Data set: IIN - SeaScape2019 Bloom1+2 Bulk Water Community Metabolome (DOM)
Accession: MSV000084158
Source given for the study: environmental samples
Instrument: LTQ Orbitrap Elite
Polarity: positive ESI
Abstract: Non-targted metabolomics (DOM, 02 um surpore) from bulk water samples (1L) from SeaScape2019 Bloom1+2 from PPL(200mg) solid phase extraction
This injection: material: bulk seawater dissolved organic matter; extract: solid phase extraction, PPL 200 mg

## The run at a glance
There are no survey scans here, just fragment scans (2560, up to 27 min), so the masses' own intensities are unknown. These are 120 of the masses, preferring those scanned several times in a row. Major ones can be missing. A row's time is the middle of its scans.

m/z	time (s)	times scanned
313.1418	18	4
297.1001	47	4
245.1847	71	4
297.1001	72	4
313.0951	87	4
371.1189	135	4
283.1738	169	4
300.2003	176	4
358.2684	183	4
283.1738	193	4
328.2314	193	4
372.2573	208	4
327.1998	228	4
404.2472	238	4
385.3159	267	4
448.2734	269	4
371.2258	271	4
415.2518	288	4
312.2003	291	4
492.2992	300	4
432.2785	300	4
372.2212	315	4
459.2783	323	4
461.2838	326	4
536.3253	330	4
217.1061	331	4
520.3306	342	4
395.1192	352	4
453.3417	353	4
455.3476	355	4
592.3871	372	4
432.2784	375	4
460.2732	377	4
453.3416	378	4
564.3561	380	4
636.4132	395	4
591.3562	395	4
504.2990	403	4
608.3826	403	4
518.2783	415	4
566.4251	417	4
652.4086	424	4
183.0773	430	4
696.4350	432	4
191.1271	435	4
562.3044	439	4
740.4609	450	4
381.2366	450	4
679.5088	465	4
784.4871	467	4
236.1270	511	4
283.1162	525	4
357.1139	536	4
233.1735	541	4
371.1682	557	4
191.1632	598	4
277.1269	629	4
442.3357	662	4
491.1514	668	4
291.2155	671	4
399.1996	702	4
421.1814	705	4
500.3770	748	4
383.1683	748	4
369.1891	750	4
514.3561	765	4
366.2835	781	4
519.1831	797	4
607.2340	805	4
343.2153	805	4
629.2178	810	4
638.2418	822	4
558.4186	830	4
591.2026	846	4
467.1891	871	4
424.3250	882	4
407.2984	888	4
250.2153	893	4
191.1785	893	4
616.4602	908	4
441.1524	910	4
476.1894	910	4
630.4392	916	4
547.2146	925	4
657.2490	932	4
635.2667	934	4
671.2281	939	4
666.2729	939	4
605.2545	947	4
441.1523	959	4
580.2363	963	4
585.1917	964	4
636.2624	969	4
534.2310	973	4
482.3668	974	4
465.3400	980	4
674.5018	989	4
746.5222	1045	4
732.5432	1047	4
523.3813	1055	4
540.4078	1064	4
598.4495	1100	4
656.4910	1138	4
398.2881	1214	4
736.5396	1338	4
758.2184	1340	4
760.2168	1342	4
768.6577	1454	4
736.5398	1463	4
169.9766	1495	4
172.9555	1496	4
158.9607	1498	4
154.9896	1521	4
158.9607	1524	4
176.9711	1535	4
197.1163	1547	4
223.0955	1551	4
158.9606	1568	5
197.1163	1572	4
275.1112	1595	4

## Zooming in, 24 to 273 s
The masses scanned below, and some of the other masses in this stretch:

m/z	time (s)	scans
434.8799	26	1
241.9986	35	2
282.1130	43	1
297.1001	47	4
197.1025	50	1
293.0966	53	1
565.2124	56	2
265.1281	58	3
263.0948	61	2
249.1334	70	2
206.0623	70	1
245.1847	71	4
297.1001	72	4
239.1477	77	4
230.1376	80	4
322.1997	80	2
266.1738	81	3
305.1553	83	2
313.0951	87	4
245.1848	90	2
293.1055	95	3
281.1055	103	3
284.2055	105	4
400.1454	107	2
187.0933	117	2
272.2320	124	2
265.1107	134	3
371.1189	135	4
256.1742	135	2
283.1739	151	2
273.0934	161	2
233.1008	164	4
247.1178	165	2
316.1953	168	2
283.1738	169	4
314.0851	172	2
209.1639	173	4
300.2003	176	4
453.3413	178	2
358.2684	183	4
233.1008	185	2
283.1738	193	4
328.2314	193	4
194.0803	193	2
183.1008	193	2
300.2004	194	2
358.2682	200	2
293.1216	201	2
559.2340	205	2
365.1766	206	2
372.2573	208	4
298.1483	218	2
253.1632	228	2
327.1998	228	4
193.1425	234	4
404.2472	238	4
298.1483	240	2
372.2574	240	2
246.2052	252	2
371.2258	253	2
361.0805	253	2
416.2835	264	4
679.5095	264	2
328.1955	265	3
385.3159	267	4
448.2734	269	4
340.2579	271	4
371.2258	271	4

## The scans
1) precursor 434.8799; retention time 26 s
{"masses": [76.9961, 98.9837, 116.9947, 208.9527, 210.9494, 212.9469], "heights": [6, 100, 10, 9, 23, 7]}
Reads as inorganic or metal-containing ion. Estimated probability 0.80.

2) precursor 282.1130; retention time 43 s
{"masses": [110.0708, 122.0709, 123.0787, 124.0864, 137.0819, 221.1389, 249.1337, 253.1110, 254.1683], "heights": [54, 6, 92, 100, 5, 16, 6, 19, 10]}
Low-mass fragments fit 137.0819 C6H9N4+, 124.0864 C6H10N3+, 122.0709 C6H8N3+, 110.0708 C5H8N3+.

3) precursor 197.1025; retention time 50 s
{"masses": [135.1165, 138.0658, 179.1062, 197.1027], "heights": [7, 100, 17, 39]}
Tentative composition C8H13N4O2+. This spectrum alone may not be enough to confirm it. Estimated probability 0.81.

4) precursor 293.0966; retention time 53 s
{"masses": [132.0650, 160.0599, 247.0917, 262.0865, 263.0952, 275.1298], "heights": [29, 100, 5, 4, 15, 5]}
Low-mass fragments fit 160.0599 C6H10NO4+, 132.0650 C5H10NO3+.

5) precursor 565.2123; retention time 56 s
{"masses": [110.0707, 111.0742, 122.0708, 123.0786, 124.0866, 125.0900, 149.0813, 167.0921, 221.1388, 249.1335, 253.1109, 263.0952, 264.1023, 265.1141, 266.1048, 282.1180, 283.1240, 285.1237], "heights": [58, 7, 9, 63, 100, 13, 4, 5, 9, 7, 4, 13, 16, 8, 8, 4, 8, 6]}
Low-mass fragments fit 124.0866 C6H10N3+, 122.0708 C6H8N3+, 110.0707 C5H8N3+.

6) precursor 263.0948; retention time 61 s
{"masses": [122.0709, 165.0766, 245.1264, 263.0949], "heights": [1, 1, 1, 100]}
Ion C12H15N4OS+, likely [M+H]+ of C12H14N4OS; structure open. Estimated probability 0.84.
Possible structures (probability): Thiochrome, CC1=C(CCO)SC2=Nc3nc(C)ncc3CN21 as [M+H]+, p=0.37; thiamine(1+) aldehyde, Cc1ncc(C[n+]2csc(CC=O)c2C)c(N)n1 as [M]+, p=0.04; none of these, p=0.59

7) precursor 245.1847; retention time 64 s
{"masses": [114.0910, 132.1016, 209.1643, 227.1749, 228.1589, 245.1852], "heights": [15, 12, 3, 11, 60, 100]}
[M+H]+ of C12H24N2O3, probably N-(6-aminohexanoyl)-6-aminohexanoic acid, NCCCCCC(=O)NCCCCCC(=O)O. Estimated probability 0.73. Likely class: Fatty Acyls.
Possible structures for C12H24N2O3 [M+H]+ (probability): N-(6-aminohexanoyl)-6-aminohexanoic acid, NCCCCCC(=O)NCCCCCC(=O)O, p=0.73; none of these, p=0.27

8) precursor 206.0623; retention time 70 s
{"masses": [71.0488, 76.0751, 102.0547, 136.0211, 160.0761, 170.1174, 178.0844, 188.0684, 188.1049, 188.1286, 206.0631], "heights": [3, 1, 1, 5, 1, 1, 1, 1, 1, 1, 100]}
Ranked ion formulas (unconfirmed): C11H12NOS+, score 0.79. Top candidate: [M+H]+ of C11H11NOS. Low-mass fragments fit 76.0751 C3H10NO+.

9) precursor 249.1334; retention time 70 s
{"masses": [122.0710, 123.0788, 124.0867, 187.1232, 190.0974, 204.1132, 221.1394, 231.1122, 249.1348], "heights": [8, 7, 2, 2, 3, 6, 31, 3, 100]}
The ion is C12H17N4O2+. Estimated probability 0.97. Likely class: Diazines. This scan alone may not settle the call.

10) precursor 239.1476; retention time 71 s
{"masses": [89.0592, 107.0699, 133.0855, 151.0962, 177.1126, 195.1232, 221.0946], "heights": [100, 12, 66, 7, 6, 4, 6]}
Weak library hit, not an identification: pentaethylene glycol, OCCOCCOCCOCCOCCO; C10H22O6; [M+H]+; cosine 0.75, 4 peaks. Ranked ion formulas (unconfirmed): C10H23O6+, score 0.70. Top candidate: [M+H]+ of C10H22O6. Assuming C10H23O6+: peaks explained: 151.0962 C6H15O4+, 133.0855 C6H13O3+, 107.0699 C4H11O3+, 89.0592 C4H9O2+.

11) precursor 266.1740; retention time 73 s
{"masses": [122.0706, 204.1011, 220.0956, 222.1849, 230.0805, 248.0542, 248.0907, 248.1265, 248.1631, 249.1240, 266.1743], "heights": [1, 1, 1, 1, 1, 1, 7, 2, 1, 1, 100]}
The ion is C15H24NO3+. This scan alone may not settle the call.

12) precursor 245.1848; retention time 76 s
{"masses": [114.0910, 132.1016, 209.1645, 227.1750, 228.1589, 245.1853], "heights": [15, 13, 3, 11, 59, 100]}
Assigned ions: 228.1589 C12H22NO3+, 227.1750 C12H23N2O2+, 209.1645 C12H21N2O+, 132.1016 C6H14NO2+, 114.0910 C6H12NO+. [M+H]+ of C12H24N2O3, probably N-(6-aminohexanoyl)-6-aminohexanoic acid, NCCCCCC(=O)NCCCCCC(=O)O. Estimated probability 0.74. Likely class: Fatty Acyls.
Possible structures for C12H24N2O3 [M+H]+ (probability): N-(6-aminohexanoyl)-6-aminohexanoic acid, NCCCCCC(=O)NCCCCCC(=O)O, p=0.74; none of these, p=0.26

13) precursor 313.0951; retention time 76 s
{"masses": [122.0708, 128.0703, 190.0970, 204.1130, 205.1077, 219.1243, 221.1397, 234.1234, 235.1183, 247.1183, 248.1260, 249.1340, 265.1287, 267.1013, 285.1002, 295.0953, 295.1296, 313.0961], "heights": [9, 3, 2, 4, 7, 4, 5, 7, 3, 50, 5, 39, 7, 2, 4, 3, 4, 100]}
Ranked ion formulas (unconfirmed): C12H17N4O4S+, score 0.50. Top candidate: [M+H]+ of C12H16N4O4S. Assuming C12H17N4O4S+: fragment formulas: 265.1287 C12H17N4O3+, 249.1340 C12H17N4O2+, 247.1183 C12H15N4O2+, 234.1234 C12H16N3O2+, 205.1077 C10H13N4O+, 122.0708 C6H8N3+.

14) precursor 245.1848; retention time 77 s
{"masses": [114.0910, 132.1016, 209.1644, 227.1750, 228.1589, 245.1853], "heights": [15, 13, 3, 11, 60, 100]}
[M+H]+ of C12H24N2O3, probably N-(6-aminohexanoyl)-6-aminohexanoic acid, NCCCCCC(=O)NCCCCCC(=O)O. Estimated probability 0.73. Likely class: Fatty Acyls.
Possible structures for C12H24N2O3 [M+H]+ (probability): N-(6-aminohexanoyl)-6-aminohexanoic acid, NCCCCCC(=O)NCCCCCC(=O)O, p=0.73; none of these, p=0.27

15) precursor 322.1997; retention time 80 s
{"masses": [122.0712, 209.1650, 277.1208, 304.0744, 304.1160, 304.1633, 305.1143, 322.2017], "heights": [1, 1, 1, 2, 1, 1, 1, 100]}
Tentative composition C18H28NO4+. This scan alone may not settle the call.

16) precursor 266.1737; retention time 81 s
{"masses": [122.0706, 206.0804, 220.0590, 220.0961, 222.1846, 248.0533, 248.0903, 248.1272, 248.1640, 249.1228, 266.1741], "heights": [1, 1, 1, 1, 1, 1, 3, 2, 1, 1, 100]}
The ion is C15H24NO3+. This scan alone may not settle the call.

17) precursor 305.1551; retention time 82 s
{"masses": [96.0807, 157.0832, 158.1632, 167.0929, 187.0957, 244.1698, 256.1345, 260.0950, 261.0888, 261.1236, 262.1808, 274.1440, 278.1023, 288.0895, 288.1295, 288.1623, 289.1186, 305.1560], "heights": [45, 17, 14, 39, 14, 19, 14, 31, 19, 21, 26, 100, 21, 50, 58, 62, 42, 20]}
Precursor loses NH3 to 288.1295. Low-mass fragments fit 96.0807 C6H10N+.

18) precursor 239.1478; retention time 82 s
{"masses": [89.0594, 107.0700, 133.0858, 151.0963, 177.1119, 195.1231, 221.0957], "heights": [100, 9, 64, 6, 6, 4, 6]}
[M+H]+ of C10H22O6, probably pentaethylene glycol, OCCOCCOCCOCCOCCO. Estimated probability 0.76. Likely class: Organooxygen compounds.
Possible structures for C10H22O6 [M+H]+ (probability): pentaethylene glycol, OCCOCCOCCOCCOCCO, p=0.76; none of these, p=0.24

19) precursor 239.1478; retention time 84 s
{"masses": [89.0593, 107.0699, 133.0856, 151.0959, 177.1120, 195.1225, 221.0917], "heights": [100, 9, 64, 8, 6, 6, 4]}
Assigned product ions: 133.0856 C6H13O3+, 89.0593 C4H9O2+. [M+H]+ of C10H22O6, probably pentaethylene glycol, OCCOCCOCCOCCOCCO. Estimated probability 0.76. Likely class: Organooxygen compounds.
Possible structures for C10H22O6 [M+H]+ (probability): pentaethylene glycol, OCCOCCOCCOCCOCCO, p=0.76; none of these, p=0.24

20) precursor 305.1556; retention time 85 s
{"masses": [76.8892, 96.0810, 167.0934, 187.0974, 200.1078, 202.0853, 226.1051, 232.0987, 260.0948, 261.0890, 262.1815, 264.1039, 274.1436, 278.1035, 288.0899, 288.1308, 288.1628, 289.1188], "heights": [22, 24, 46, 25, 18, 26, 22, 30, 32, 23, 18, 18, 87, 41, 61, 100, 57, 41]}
Precursor loses NH3 to 288.1308. Low-mass fragments fit 96.0810 C6H10N+.

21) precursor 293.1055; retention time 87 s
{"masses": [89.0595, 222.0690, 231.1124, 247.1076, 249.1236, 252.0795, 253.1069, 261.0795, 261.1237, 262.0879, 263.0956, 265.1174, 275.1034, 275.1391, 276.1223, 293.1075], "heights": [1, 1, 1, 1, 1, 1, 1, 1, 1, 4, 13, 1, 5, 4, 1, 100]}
Precursor loses CH2O to 263.0956. Low-mass fragments fit 89.0595 C4H9O2+.

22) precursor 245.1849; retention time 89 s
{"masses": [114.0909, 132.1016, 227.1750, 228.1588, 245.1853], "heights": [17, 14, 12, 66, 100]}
Peaks explained: 228.1588 C12H22NO3+, 132.1016 C6H14NO2+, 114.0909 C6H12NO+. [M+H]+ of C12H24N2O3, probably N-(6-aminohexanoyl)-6-aminohexanoic acid, NCCCCCC(=O)NCCCCCC(=O)O. Estimated probability 0.74. Likely class: Fatty Acyls.
Possible structures for C12H24N2O3 [M+H]+ (probability): N-(6-aminohexanoyl)-6-aminohexanoic acid, NCCCCCC(=O)NCCCCCC(=O)O, p=0.74; none of these, p=0.26

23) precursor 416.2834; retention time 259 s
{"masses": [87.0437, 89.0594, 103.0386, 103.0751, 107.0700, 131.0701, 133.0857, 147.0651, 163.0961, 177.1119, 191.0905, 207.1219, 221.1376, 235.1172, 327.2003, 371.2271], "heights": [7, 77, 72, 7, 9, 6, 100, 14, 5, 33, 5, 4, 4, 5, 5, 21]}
Ion C18H42NO9+, likely [M+NH4]+ of C18H38O9; structure open. Estimated probability 0.76. Likely class: Organooxygen compounds.

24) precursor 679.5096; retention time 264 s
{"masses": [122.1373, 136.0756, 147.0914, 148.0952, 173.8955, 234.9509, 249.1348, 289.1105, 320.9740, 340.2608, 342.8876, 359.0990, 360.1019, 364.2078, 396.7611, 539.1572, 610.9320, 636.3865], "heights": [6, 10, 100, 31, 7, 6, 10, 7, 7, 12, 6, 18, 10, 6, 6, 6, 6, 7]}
Low-mass fragments fit 147.0914 C9H11N2+, 136.0756 C8H10NO+.

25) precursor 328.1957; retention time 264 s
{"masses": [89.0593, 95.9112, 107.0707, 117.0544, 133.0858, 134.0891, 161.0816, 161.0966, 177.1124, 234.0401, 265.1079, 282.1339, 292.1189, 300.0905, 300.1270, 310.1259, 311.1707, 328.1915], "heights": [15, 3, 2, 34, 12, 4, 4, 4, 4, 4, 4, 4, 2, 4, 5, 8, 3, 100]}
Ranked ion formulas (unconfirmed): C13H30NO8+, score 0.08. Low-mass fragments fit 133.0858 C6H13O3+, 117.0544 C5H9O3+, 89.0593 C4H9O2+.

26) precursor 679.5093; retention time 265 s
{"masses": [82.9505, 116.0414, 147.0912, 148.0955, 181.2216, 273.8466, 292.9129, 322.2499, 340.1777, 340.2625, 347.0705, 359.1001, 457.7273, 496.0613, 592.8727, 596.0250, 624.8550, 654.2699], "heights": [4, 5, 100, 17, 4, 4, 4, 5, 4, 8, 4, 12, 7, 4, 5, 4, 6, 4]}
Tentatively O=C1CCCCCNC(=O)CCCCCNC(=O)CCCCCN1 (C18H33N3O3, [2M+H]+). This ion alone may not settle the call. Estimated probability 0.54.

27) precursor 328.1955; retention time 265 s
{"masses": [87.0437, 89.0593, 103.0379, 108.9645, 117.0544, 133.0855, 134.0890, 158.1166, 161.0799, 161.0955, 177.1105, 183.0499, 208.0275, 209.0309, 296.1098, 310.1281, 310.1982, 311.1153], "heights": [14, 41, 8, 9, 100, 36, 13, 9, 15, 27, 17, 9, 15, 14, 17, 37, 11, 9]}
Low-mass fragments fit 133.0855 C6H13O3+, 117.0544 C5H9O3+, 89.0593 C4H9O2+, 87.0437 C4H7O2+.

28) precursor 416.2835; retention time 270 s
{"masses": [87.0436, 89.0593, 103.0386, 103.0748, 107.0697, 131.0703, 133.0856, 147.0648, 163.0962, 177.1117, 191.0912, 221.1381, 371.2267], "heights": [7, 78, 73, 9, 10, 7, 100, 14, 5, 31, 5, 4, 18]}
Ion C18H42NO9+, likely [M+NH4]+ of C18H38O9; structure open. Estimated probability 0.76. Likely class: Organooxygen compounds.

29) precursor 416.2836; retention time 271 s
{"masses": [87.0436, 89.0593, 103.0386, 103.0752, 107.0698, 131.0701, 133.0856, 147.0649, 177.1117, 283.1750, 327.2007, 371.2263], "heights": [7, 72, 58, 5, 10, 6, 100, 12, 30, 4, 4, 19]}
Assigned product ions: 133.0856 C6H13O3+, 89.0593 C4H9O2+. Ion C18H42NO9+, likely [M+NH4]+ of C18H38O9; structure open. Estimated probability 0.76. Likely class: Organooxygen compounds.

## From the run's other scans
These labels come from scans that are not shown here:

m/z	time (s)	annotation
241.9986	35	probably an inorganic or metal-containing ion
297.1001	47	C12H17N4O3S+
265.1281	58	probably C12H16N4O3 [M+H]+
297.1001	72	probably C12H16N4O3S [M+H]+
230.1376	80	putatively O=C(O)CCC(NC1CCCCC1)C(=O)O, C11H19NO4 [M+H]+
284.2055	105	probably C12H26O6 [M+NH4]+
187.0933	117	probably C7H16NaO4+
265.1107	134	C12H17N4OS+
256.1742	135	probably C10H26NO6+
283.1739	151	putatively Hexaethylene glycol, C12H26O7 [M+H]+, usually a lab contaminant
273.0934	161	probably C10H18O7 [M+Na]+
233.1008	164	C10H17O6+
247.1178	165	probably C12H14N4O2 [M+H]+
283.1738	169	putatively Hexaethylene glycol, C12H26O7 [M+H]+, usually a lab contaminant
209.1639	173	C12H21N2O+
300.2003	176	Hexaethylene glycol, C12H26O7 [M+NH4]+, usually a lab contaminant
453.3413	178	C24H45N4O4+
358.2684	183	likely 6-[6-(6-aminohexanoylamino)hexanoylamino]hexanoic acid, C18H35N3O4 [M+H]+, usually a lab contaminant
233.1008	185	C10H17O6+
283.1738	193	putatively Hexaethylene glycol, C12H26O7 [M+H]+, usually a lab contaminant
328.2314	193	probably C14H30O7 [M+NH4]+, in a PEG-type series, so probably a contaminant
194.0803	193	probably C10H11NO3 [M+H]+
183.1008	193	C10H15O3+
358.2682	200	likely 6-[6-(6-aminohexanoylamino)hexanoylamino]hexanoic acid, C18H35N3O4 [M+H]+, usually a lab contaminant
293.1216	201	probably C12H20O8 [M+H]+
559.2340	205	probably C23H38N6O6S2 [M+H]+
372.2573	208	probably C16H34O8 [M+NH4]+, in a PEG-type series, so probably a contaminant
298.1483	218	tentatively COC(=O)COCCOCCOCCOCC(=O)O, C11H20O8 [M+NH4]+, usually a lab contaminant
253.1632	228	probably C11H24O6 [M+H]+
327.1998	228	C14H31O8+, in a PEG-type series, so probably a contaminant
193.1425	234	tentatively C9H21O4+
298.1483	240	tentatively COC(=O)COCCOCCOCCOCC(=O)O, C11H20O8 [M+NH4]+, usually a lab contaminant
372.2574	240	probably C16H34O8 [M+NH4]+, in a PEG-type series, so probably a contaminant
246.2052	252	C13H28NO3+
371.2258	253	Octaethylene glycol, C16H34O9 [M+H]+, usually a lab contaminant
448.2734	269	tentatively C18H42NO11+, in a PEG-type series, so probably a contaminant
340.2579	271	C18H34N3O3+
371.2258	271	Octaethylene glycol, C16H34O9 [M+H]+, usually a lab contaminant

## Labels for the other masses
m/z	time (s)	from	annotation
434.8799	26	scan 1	probably an inorganic or metal-containing ion
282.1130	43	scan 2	not assigned
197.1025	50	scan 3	tentatively C8H13N4O2+
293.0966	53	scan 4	not assigned
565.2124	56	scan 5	not assigned
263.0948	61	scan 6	probably C12H14N4OS [M+H]+
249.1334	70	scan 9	probably C12H17N4O2+
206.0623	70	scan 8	not assigned
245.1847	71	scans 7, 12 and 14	likely N-(6-aminohexanoyl)-6-aminohexanoic acid, C12H24N2O3 [M+H]+, usually a lab contaminant
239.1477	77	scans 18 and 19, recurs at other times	likely pentaethylene glycol, C10H22O6 [M+H]+, usually a lab contaminant (perhaps background, or a peak's tail)
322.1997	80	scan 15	tentatively C18H28NO4+
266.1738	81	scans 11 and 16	probably C15H24NO3+
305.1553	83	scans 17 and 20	not assigned
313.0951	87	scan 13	not assigned
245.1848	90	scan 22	likely N-(6-aminohexanoyl)-6-aminohexanoic acid, C12H24N2O3 [M+H]+, usually a lab contaminant
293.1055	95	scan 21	not assigned
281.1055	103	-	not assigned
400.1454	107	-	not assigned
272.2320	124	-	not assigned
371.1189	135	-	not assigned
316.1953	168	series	probably an ethoxylated polymer, in a series with steps of C2H4O
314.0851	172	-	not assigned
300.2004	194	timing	probably [M+NH4]+ of the molecule that gives 283.1738 (putatively Hexaethylene glycol), usually a lab contaminant
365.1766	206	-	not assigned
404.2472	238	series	probably an ethoxylated polymer, in a series with steps of C2H4O
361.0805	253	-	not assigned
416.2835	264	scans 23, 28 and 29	probably C18H38O9 [M+NH4]+, in a PEG-type series, so probably a contaminant
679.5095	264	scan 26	tentatively O=C1CCCCCNC(=O)CCCCCNC(=O)CCCCCN1, C18H33N3O3 [2M+H]+, usually a lab contaminant
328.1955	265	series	probably an ethoxylated polymer, in a series with steps of C2H4O
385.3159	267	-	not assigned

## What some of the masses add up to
- At 193 s, 2 masses probably come from one molecule, putatively Hexaethylene glycol (C12H26O7), usually a lab contaminant: 283.1738 [M+H]+ and 300.2004 [M+NH4]+.